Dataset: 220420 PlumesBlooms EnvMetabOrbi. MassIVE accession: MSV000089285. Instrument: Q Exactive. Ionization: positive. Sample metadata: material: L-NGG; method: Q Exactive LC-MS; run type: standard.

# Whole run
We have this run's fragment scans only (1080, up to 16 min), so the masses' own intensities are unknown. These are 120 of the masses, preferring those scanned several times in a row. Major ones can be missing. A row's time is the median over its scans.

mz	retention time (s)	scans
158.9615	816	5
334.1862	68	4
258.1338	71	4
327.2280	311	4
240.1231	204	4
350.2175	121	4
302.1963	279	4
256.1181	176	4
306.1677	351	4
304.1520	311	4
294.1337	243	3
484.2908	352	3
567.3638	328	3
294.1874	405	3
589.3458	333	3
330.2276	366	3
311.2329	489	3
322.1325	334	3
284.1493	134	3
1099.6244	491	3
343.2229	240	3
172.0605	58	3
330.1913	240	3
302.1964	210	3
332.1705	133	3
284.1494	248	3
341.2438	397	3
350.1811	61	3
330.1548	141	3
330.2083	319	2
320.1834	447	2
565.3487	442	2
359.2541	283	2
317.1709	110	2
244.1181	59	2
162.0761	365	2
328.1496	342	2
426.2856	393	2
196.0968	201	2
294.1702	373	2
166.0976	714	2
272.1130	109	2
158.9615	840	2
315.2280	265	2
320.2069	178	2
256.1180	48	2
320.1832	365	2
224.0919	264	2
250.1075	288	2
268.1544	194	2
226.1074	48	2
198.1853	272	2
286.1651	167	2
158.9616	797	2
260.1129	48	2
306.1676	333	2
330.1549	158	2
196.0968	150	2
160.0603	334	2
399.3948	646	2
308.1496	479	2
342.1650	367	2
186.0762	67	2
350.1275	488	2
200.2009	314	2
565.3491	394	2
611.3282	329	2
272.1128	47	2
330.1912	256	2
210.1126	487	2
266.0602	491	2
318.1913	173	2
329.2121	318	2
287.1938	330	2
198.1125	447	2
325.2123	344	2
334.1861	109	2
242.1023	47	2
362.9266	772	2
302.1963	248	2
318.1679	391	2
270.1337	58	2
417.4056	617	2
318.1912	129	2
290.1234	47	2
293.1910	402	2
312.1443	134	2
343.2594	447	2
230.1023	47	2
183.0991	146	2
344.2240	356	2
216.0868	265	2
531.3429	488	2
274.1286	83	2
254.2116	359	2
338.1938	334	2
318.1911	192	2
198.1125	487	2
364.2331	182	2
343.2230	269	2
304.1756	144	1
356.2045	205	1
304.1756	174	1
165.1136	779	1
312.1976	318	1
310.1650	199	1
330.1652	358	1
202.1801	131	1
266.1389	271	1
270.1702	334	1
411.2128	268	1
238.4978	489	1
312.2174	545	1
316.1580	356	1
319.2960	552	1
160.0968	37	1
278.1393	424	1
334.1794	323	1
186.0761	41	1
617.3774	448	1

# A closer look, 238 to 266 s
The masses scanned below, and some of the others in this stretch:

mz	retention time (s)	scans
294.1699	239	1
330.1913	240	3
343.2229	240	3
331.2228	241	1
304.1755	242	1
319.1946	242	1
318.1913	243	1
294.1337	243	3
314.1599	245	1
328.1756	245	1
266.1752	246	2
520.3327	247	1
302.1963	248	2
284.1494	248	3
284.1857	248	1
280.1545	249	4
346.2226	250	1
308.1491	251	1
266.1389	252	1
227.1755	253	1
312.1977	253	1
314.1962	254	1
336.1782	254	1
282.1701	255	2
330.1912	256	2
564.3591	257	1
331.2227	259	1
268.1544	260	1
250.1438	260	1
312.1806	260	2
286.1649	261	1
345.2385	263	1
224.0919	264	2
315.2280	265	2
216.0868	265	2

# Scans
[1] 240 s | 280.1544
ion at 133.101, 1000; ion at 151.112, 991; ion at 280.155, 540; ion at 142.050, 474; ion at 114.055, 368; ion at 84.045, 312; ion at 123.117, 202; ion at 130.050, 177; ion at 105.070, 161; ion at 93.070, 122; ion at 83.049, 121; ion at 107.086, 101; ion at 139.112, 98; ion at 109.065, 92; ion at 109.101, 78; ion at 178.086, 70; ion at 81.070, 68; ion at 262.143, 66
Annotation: Composition C15H22NO4+; not identified further. (p = 1.00).
Peaks:
280.155 precursor
262.143 C15H20NO3+ loss of H2O
178.086 C10H12NO2+ loss of C5H10O2
151.112 C10H15O+ loss of C5H7NO3
139.112 C9H15O+ loss of C6H7NO3
133.101 C10H13+ loss of C5H9NO4
123.117 C9H15+ loss of C6H7NO4
114.055 C5H8NO2+ loss of C10H14O2
109.101 C8H13+ loss of C7H9NO4
109.065 C7H9O+ loss of C8H13NO3
107.086 C8H11+ loss of C7H11NO4
105.070 C8H9+ loss of C7H13NO4
93.070 C7H9+ loss of C8H13NO4
84.045 C4H6NO+ loss of C11H16O3
83.049 C5H7O+ loss of C10H15NO3
81.070 C6H9+ loss of C9H13NO4

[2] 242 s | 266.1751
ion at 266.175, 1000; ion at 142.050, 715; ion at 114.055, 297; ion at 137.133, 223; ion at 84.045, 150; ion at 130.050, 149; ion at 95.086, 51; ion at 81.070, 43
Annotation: Composition C15H24NO3+; not identified further. (p = 1.00).
Peaks:
266.175 precursor
137.133 C10H17+ loss of C5H7NO3
114.055 C5H8NO2+ loss of C10H16O
95.086 C7H11+ loss of C8H13NO3
84.045 C4H6NO+ loss of C11H18O2
81.070 C6H9+ loss of C9H15NO3

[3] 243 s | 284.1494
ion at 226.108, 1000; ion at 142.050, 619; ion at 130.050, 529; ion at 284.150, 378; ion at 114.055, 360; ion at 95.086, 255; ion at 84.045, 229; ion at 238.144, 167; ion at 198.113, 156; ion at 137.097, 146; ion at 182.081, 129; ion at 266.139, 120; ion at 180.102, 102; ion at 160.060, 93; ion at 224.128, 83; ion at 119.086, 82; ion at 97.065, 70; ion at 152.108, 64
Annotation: Ion C14H22NO5+, likely [M+H]+ of C14H21NO5; structure open. (p = 0.91). Class: Carboxylic acids and derivatives.
Peaks:
284.150 precursor
266.139 C14H20NO4+ loss of H2O
238.144 C13H20NO3+ loss of CH2O2
226.108 C11H16NO4+ loss of C3H6O
224.128 C12H18NO3+ loss of C2H4O2
198.113 C10H16NO3+ loss of C4H6O2
182.081 C9H12NO3+ loss of C5H10O2
180.102 C10H14NO2+ loss of C4H8O3
160.060 C6H10NO4+ loss of C8H12O
152.108 C9H14NO+ loss of C5H8O4
137.097 C9H13O+ loss of C5H9NO4
119.086 C9H11+ loss of C5H11NO5
114.055 C5H8NO2+ loss of C9H14O3
97.065 C6H9O+ loss of C8H13NO4
95.086 C7H11+ loss of C7H11NO5
84.045 C4H6NO+

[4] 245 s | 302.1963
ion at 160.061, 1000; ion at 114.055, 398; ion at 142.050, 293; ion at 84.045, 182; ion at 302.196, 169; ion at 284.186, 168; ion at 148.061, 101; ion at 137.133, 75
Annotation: Ion C15H28NO5+, likely [M+H]+ of C15H27NO5; structure open. (p = 0.98).
Peaks:
302.196 precursor
284.186 C15H26NO4+ loss of H2O
160.061 C6H10NO4+ loss of C9H18O
148.061 C5H10NO4+ loss of C10H18O
137.133 C10H17+ loss of C5H11NO5
114.055 C5H8NO2+ loss of C10H20O3
84.045 C4H6NO+
Candidates for C15H27NO5 [M+H]+, with the chance of each:
CC(C)=CCCC(C)(O)CCNC(CCC(=O)O)C(=O)O (in silico), p=0.11
something else, p=0.89

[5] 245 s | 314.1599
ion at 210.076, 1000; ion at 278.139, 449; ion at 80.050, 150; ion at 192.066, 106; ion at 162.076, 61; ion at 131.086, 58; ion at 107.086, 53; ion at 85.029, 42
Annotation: Ion C15H24NO6+, likely [M+H]+ of C15H23NO6; structure open. (p = 0.83).
Peaks:
278.139 C15H20NO4+ loss of 2 H2O
210.076 C10H12NO4+ loss of C5H12O2
162.076 C6H12NO4+ loss of C9H12O2
131.086 C10H11+ loss of C5H13NO6
107.086 C8H11+
85.029 C4H5O2+
80.050 C5H6N+

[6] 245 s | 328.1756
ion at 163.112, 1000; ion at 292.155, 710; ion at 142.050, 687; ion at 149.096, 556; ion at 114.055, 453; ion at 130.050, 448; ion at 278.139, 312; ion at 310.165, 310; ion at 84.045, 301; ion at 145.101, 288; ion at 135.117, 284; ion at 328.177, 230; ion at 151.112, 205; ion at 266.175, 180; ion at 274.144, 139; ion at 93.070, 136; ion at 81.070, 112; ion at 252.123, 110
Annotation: Composition C16H26NO6+; not identified further. (p = 0.99).
Peaks:
328.177 precursor
310.165 C16H24NO5+ loss of H2O
292.155 C16H22NO4+ loss of 2 H2O
278.139 C15H20NO4+
274.144 C16H20NO3+ loss of 3 H2O
266.175 C15H24NO3+ loss of CH2O3
252.123 C13H18NO4+ loss of C3H8O2
163.112 C11H15O+ loss of C5H11NO5
151.112 C10H15O+ loss of C6H11NO5
149.096 C10H13O+ loss of C6H13NO5
145.101 C11H13+ loss of C5H13NO6
135.117 C10H15+ loss of C6H11NO6
114.055 C5H8NO2+
93.070 C7H9+
84.045 C4H6NO+
81.070 C6H9+

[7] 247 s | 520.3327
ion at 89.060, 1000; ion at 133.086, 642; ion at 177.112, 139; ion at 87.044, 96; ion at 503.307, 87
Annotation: Neutral formula C22H46O12 ([M+NH4]+); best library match undecaethylene glycol, SMILES O(CCOCCOCCOCCOCCO)CCOCCOCCOCCOCCOCCO. Compound class: Organooxygen compounds.
Peaks:
503.307 C22H47O12+ loss of NH3
177.112 C8H17O4+ (*CCOCCOCCOCCO)
133.086 C6H13O3+ (*CCOCCOCCO)
89.060 C4H9O2+ (*CCOCCO)
87.044 C4H7O2+

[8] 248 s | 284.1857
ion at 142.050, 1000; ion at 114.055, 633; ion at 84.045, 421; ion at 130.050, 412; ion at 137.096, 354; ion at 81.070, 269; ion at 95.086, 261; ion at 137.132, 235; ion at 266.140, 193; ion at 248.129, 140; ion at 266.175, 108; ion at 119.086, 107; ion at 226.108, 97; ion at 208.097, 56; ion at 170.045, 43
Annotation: Composition C15H26NO4+; not identified further. (p = 1.00).
Peaks:
266.175 C15H24NO3+ loss of H2O
226.108 C11H16NO4+ loss of C4H10
170.045 C7H8NO4+ loss of C8H18
137.132 C10H17+ loss of C5H9NO4
137.096 C9H13O+ loss of C6H13NO3
119.086 C9H11+ loss of C6H15NO4
114.055 C5H8NO2+ loss of C10H18O2
95.086 C7H11+ loss of C8H15NO4
84.045 C4H6NO+
81.070 C6H9+

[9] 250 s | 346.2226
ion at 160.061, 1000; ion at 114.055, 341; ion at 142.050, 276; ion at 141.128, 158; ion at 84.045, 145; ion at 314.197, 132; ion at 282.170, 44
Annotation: Best ion formula, uncertain: C17H32NO6+. (p = 0.71).
Peaks:
314.197 C16H28NO5+ loss of CH4O
282.170 C15H24NO4+
160.061 C6H10NO4+ loss of C11H22O2
141.128 C9H17O+
114.055 C5H8NO2+
84.045 C4H6NO+

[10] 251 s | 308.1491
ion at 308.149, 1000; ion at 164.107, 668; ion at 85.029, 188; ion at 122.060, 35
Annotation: Composition C16H22NO5+; not identified further. (p = 0.92).
Peaks:
308.149 precursor
164.107 C10H14NO+ loss of C6H8O4
122.060 C7H8NO+ loss of C9H14O4
85.029 C4H5O2+

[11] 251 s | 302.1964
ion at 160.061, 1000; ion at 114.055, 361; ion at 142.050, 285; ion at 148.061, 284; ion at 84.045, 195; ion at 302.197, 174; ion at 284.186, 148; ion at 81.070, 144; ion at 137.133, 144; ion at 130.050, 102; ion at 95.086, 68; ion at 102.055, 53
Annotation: Ion C15H28NO5+, likely [M+H]+ of C15H27NO5; structure open. (p = 0.99).
Peaks:
302.197 precursor
284.186 C15H26NO4+ loss of H2O
160.061 C6H10NO4+ loss of C9H18O
148.061 C5H10NO4+ loss of C10H18O
137.133 C10H17+ loss of C5H11NO5
114.055 C5H8NO2+ loss of C10H20O3
102.055 C4H8NO2+
95.086 C7H11+
84.045 C4H6NO+
81.070 C6H9+
Candidates for C15H27NO5 [M+H]+, with the chance of each:
CC(C)=CCCC(C)(O)CCNC(CCC(=O)O)C(=O)O (in silico), p=0.11
something else, p=0.89

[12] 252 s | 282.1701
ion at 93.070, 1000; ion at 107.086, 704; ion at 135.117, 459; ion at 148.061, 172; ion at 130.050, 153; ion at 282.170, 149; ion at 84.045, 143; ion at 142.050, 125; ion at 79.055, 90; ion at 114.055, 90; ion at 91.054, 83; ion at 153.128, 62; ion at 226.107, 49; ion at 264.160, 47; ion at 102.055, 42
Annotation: Composition C15H24NO4+; not identified further. (p = 1.00).
Peaks:
282.170 precursor
264.160 C15H22NO3+ loss of H2O
226.107 C11H16NO4+ loss of C4H8
153.128 C10H17O+ loss of C5H7NO3
148.061 C5H10NO4+ loss of C10H14
135.117 C10H15+ loss of C5H9NO4
114.055 C5H8NO2+ loss of C10H16O2
107.086 C8H11+ loss of C7H13NO4
102.055 C4H8NO2+ loss of C11H16O2
93.070 C7H9+ loss of C8H15NO4
91.054 C7H7+ loss of C8H17NO4
84.045 C4H6NO+ loss of C11H18O3
79.055 C6H7+

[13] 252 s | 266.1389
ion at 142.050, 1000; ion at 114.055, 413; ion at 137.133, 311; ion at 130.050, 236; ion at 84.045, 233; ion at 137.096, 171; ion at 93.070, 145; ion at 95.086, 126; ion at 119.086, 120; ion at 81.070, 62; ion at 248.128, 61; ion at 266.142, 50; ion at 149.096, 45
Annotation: Elutes with scan 3, and together they fit one molecule, C14H21NO5, as [M+H]+ there and [M+H-H2O]+ here. The ion is then C14H20NO4+.
Peaks:
248.128 C14H18NO3+ loss of H2O
149.096 C10H13O+ loss of C4H7NO3
137.133 C10H17+ loss of C4H3NO4
137.096 C9H13O+ loss of C5H7NO3
119.086 C9H11+ loss of C5H9NO4
114.055 C5H8NO2+ loss of C9H12O2
95.086 C7H11+ loss of C7H9NO4
93.070 C7H9+ loss of C7H11NO4
84.045 C4H6NO+ loss of C10H14O3
81.070 C6H9+ loss of C8H11NO4

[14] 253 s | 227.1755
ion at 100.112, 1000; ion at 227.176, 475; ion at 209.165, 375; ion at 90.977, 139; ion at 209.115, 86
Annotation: Composition C12H23N2O2+; not identified further. (p = 1.00).
Peaks:
227.176 precursor
209.165 C12H21N2O+ loss of H2O
100.112 C6H14N+ loss of C6H9NO2

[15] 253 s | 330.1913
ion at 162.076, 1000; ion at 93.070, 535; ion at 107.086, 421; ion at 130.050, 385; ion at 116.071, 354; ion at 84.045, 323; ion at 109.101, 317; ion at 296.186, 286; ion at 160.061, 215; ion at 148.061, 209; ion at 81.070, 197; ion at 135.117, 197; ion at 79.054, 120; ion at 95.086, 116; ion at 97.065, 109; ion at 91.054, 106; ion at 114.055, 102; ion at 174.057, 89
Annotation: Best ion formula, uncertain: C16H28NO6+. (p = 0.68).
Peaks:
162.076 C6H12NO4+ loss of C10H16O2
160.061 C6H10NO4+ loss of C10H18O2
148.061 C5H10NO4+ loss of C11H18O2
135.117 C10H15+ loss of C6H13NO6
116.071 C5H10NO2+
114.055 C5H8NO2+
109.101 C8H13+
107.086 C8H11+
97.065 C6H9O+
95.086 C7H11+
93.070 C7H9+
91.054 C7H7+
84.045 C4H6NO+
81.070 C6H9+
79.054 C6H7+

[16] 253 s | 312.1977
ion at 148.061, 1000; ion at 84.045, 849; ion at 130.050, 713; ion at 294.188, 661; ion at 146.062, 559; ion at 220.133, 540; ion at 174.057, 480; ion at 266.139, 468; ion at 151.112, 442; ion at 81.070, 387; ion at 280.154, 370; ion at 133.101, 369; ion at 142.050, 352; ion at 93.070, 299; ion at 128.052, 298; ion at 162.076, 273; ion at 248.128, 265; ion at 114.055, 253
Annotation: Mass differences fit H2O to 294.188. By mass alone: 151.112 C10H15O+, 133.101 C10H13+, 114.055 C5H8NO2+, 93.070 C7H9+, 84.045 C4H6NO+, 81.070 C6H9+. Possible markers: 84.045 (glutamate or glutamine fragment). No confident formula. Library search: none.

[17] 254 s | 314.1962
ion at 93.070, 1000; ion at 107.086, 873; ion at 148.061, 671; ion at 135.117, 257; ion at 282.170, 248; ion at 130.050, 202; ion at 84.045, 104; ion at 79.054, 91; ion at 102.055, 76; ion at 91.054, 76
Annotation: Composition C16H28NO5+; not identified further. (p = 1.00). Class: Carboxylic acids and derivatives.
Peaks:
282.170 C15H24NO4+ loss of CH4O
148.061 C5H10NO4+ loss of C11H18O
135.117 C10H15+ loss of C6H13NO5
107.086 C8H11+
102.055 C4H8NO2+
93.070 C7H9+
91.054 C7H7+
84.045 C4H6NO+
79.054 C6H7+

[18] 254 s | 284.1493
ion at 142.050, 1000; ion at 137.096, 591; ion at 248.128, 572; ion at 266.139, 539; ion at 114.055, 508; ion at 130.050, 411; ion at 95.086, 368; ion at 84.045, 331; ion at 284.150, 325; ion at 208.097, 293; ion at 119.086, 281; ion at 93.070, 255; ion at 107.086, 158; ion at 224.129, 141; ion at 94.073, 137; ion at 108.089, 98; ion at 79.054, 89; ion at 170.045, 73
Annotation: Composition C14H22NO5+; not identified further. (p = 1.00). Class: Carboxylic acids and derivatives.
Peaks:
284.150 precursor
266.139 C14H20NO4+ loss of H2O
248.128 C14H18NO3+ loss of 2 H2O
224.129 C12H18NO3+ loss of C2H4O2
208.097 C11H14NO3+ loss of C3H8O2
170.045 C7H8NO4+ loss of C7H14O
137.096 C9H13O+ loss of C5H9NO4
119.086 C9H11+ loss of C5H11NO5
114.055 C5H8NO2+ loss of C9H14O3
107.086 C8H11+ loss of C6H11NO5
95.086 C7H11+ loss of C7H11NO5
93.070 C7H9+ loss of C7H13NO5
84.045 C4H6NO+
79.054 C6H7+

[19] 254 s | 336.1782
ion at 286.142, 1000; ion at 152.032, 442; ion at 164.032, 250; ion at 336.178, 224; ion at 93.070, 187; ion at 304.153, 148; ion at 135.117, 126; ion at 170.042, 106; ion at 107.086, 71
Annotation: Ion C16H27NNaO5+, likely [M+Na]+ of C16H27NO5; structure open. This ion alone may not settle the call. (p = 0.85).
Peaks:
336.178 precursor
304.153 C15H23NNaO4+ loss of CH4O
170.042 C5H9NNaO4+ loss of C11H18O
164.032 C6H7NNaO3+ loss of C10H20O2
152.032 C5H7NNaO3+ loss of C11H20O2
135.117 C10H15+
107.086 C8H11+
93.070 C7H9+

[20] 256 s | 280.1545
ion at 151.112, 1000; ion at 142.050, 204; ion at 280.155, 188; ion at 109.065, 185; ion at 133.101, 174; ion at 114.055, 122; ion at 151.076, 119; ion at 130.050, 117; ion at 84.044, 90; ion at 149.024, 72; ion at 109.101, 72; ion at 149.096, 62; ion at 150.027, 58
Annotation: Composition C15H22NO4+; not identified further. (p = 1.00).
Peaks:
280.155 precursor
151.112 C10H15O+ loss of C5H7NO3
151.076 C9H11O2+ loss of C6H11NO2
149.096 C10H13O+ loss of C5H9NO3
149.024 C8H5O3+ loss of C7H17NO
133.101 C10H13+ loss of C5H9NO4
114.055 C5H8NO2+ loss of C10H14O2
109.101 C8H13+ loss of C7H9NO4
109.065 C7H9O+ loss of C8H13NO3
84.044 C4H6NO+ loss of C11H16O3

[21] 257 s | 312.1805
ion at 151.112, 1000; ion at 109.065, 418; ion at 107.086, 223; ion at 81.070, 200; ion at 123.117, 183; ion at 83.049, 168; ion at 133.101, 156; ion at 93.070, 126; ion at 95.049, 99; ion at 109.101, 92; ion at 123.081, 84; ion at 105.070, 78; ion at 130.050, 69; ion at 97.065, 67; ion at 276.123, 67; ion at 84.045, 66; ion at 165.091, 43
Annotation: Composition C16H26NO5+; not identified further. (p = 0.96).
Peaks:
165.091 C10H13O2+ loss of C6H13NO3
151.112 C10H15O+ loss of C6H11NO4
133.101 C10H13+ loss of C6H13NO5
123.117 C9H15+ loss of C7H11NO5
123.081 C8H11O+ loss of C8H15NO4
109.101 C8H13+
109.065 C7H9O+
107.086 C8H11+
105.070 C8H9+
97.065 C6H9O+
95.049 C6H7O+
93.070 C7H9+
84.045 C4H6NO+
83.049 C5H7O+
81.070 C6H9+

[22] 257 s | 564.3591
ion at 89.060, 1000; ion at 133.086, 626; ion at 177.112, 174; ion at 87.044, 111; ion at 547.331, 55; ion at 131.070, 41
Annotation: C24H50O13, seen as [M+NH4]+. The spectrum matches dodecaethylene glycol, OCCOCCOCCOCCOCCOCCOCCOCCOCCOCCOCCOCCO (MSI level 2). Isomers are not excluded. Class: Organic oxygen compounds > Organooxygen compounds.
Peaks:
177.112 C8H17O4+ (*CCOCCOCCOCCO)
133.086 C6H13O3+ (*CCOCCOCCO)
131.070 C6H11O3+
89.060 C4H9O2+ (*CCOCCO)
87.044 C4H7O2+

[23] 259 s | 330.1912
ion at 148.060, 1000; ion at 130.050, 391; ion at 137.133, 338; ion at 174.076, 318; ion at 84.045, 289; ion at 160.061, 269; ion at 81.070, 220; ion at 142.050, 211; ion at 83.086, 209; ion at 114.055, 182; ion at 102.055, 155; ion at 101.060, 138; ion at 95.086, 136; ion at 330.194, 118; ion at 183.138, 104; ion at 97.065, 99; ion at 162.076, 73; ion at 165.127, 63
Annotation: Ion C16H28NO6+, likely [M+H]+ of C16H27NO6; structure open. (p = 0.91). Class: Carboxylic acids and derivatives.
Peaks:
330.194 precursor
183.138 C11H19O2+ loss of C5H9NO4
174.076 C7H12NO4+ loss of C9H16O2
165.127 C11H17O+ loss of C5H11NO5
162.076 C6H12NO4+ loss of C10H16O2
160.061 C6H10NO4+ loss of C10H18O2
148.060 C5H10NO4+ loss of C11H18O2
137.133 C10H17+ loss of C6H11NO6
114.055 C5H8NO2+
102.055 C4H8NO2+
101.060 C5H9O2+
97.065 C6H9O+
95.086 C7H11+
84.045 C4H6NO+
83.086 C6H11+
81.070 C6H9+

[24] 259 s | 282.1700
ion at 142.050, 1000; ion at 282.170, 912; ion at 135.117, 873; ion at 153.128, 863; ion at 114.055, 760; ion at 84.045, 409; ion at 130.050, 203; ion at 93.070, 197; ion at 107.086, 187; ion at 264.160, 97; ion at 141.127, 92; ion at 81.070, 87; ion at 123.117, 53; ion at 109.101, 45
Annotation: Composition C15H24NO4+; not identified further. (p = 1.00).
Peaks:
282.170 precursor
264.160 C15H22NO3+ loss of H2O
153.128 C10H17O+ loss of C5H7NO3
141.127 C9H17O+ loss of C6H7NO3
135.117 C10H15+ loss of C5H9NO4
123.117 C9H15+ loss of C6H9NO4
114.055 C5H8NO2+ loss of C10H16O2
109.101 C8H13+ loss of C7H11NO4
107.086 C8H11+ loss of C7H13NO4
93.070 C7H9+ loss of C8H15NO4
84.045 C4H6NO+ loss of C11H18O3
81.070 C6H9+

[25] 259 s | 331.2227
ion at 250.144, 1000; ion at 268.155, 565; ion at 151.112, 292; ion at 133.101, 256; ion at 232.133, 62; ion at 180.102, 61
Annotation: Ranked ion formulas (unconfirmed): C16H31N2O5+ 0.68. If right, neutral C16H30N2O5, [M+H]+. If C16H31N2O5+: assigned ions: 268.155 C14H22NO4+, 250.144 C14H20NO3+, 232.133 C14H18NO2+, 180.102 C10H14NO2+, 151.112 C10H15O+, 133.101 C10H13+. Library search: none.

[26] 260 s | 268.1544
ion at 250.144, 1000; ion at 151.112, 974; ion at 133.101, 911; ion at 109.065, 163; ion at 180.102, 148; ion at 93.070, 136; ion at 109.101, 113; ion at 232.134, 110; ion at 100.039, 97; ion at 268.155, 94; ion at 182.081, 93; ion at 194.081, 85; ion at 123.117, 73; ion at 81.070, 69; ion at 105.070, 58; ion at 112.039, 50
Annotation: Composition C14H22NO4+; not identified further. (p = 1.00).
Peaks:
268.155 precursor
250.144 C14H20NO3+ loss of H2O
232.134 C14H18NO2+ loss of 2 H2O
194.081 C10H12NO3+ loss of C4H10O
182.081 C9H12NO3+ loss of C5H10O
180.102 C10H14NO2+ loss of C4H8O2
151.112 C10H15O+ loss of C4H7NO3
133.101 C10H13+ loss of C4H9NO4
123.117 C9H15+ loss of C5H7NO4
112.039 C5H6NO2+ loss of C9H16O2
109.101 C8H13+ loss of C6H9NO4
109.065 C7H9O+ loss of C7H13NO3
105.070 C8H9+ loss of C6H13NO4
100.039 C4H6NO2+ loss of C10H16O2
93.070 C7H9+ loss of C7H13NO4
81.070 C6H9+ loss of C8H13NO4

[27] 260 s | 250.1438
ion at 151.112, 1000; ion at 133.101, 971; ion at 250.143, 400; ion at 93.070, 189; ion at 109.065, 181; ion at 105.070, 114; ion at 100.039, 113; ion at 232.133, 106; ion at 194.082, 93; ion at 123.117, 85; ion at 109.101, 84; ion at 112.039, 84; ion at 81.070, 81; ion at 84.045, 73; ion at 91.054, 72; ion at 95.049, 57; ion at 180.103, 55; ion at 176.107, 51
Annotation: Composition C14H20NO3+; not identified further. (p = 0.98).
Peaks:
250.143 precursor
232.133 C14H18NO2+ loss of H2O
194.082 C10H12NO3+ loss of C4H8
176.107 C11H14NO+ loss of C3H6O2
151.112 C10H15O+ loss of C4H5NO2
133.101 C10H13+ loss of C4H7NO3
123.117 C9H15+ loss of C5H5NO3
112.039 C5H6NO2+ loss of C9H14O
109.101 C8H13+ loss of C6H7NO3
109.065 C7H9O+ loss of C7H11NO2
105.070 C8H9+ loss of C6H11NO3
100.039 C4H6NO2+ loss of C10H14O
95.049 C6H7O+ loss of C8H13NO2
93.070 C7H9+ loss of C7H11NO3
91.054 C7H7+ loss of C7H13NO3
84.045 C4H6NO+ loss of C10H14O2
81.070 C6H9+ loss of C8H11NO3

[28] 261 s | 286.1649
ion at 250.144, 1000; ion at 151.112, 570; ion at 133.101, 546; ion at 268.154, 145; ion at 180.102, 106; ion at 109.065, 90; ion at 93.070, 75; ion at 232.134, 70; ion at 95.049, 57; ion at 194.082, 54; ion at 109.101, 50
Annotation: Composition C14H24NO5+; not identified further. (p = 0.97).
Peaks:
250.144 C14H20NO3+ loss of 2 H2O
232.134 C14H18NO2+ loss of 3 H2O
180.102 C10H14NO2+ loss of C4H10O3
151.112 C10H15O+ loss of C4H9NO4
133.101 C10H13+ loss of C4H11NO5
109.101 C8H13+ loss of C6H11NO5
109.065 C7H9O+ loss of C7H15NO4
95.049 C6H7O+ loss of C8H17NO4
93.070 C7H9+ loss of C7H15NO5

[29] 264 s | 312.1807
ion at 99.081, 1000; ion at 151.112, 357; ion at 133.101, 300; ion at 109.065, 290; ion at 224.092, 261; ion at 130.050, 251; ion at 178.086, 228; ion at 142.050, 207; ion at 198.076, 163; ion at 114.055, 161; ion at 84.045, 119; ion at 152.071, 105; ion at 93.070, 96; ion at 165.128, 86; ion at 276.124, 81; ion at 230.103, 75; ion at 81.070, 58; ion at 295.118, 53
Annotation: Composition C16H26NO5+; not identified further. (p = 1.00).
Peaks:
230.103 C10H16NO5+ loss of C6H10
224.092 C11H14NO4+ loss of C5H12O
198.076 C9H12NO4+ loss of C7H14O
178.086 C10H12NO2+ loss of C6H14O3
165.128 C11H17O+ loss of C5H9NO4
152.071 C8H10NO2+ loss of C8H16O3
151.112 C10H15O+ loss of C6H11NO4
133.101 C10H13+ loss of C6H13NO5
114.055 C5H8NO2+ loss of C11H18O3
109.065 C7H9O+
99.081 C6H11O+
93.070 C7H9+
84.045 C4H6NO+
81.070 C6H9+

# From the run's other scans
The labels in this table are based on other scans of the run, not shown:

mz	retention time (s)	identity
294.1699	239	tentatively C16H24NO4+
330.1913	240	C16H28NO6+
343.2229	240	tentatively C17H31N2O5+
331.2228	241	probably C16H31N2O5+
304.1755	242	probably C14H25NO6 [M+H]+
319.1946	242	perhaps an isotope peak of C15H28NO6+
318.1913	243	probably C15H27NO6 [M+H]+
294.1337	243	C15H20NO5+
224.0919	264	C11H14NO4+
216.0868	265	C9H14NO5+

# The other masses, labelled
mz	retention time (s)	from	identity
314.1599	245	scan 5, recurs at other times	probably C15H23NO6 [M+H]+ (perhaps background, or a peak's tail)
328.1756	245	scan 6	C16H26NO6+
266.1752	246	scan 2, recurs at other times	C15H24NO3+ (perhaps background, or a peak's tail)
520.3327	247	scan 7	putatively undecaethylene glycol, C22H46O12 [M+NH4]+, usually a lab contaminant
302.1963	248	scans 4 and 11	probably C15H27NO5 [M+H]+
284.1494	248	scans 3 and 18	probably C14H21NO5 [M+H]+
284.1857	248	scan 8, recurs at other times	C15H26NO4+ (perhaps background, or a peak's tail)
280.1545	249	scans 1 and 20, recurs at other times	C15H22NO4+ (perhaps background, or a peak's tail)
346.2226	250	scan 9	tentatively C17H32NO6+
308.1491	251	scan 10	C16H22NO5+
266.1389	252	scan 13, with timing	probably [M+H-H2O]+ of the molecule that gives 284.1494 (C14H21NO5)
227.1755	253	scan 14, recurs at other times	C12H23N2O2+ (perhaps background, or a peak's tail)
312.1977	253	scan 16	no label
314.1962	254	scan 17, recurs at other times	C16H28NO5+ (perhaps background, or a peak's tail)
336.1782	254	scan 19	probably C16H27NO5 [M+Na]+
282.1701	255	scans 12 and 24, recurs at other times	C15H24NO4+ (perhaps background, or a peak's tail)
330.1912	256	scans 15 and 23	probably C16H27NO6 [M+H]+
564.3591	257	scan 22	putatively dodecaethylene glycol, C24H50O13 [M+NH4]+, usually a lab contaminant
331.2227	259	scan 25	no label
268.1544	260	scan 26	C14H22NO4+
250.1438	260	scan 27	C14H20NO3+
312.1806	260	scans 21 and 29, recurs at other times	C16H26NO5+ (perhaps background, or a peak's tail)
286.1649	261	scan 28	C14H24NO5+
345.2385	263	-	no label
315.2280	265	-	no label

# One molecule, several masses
- At 248 s, 2 masses probably come from one molecule, C14H21NO5: 284.1494 [M+H]+ and 266.1389 [M+H-H2O]+.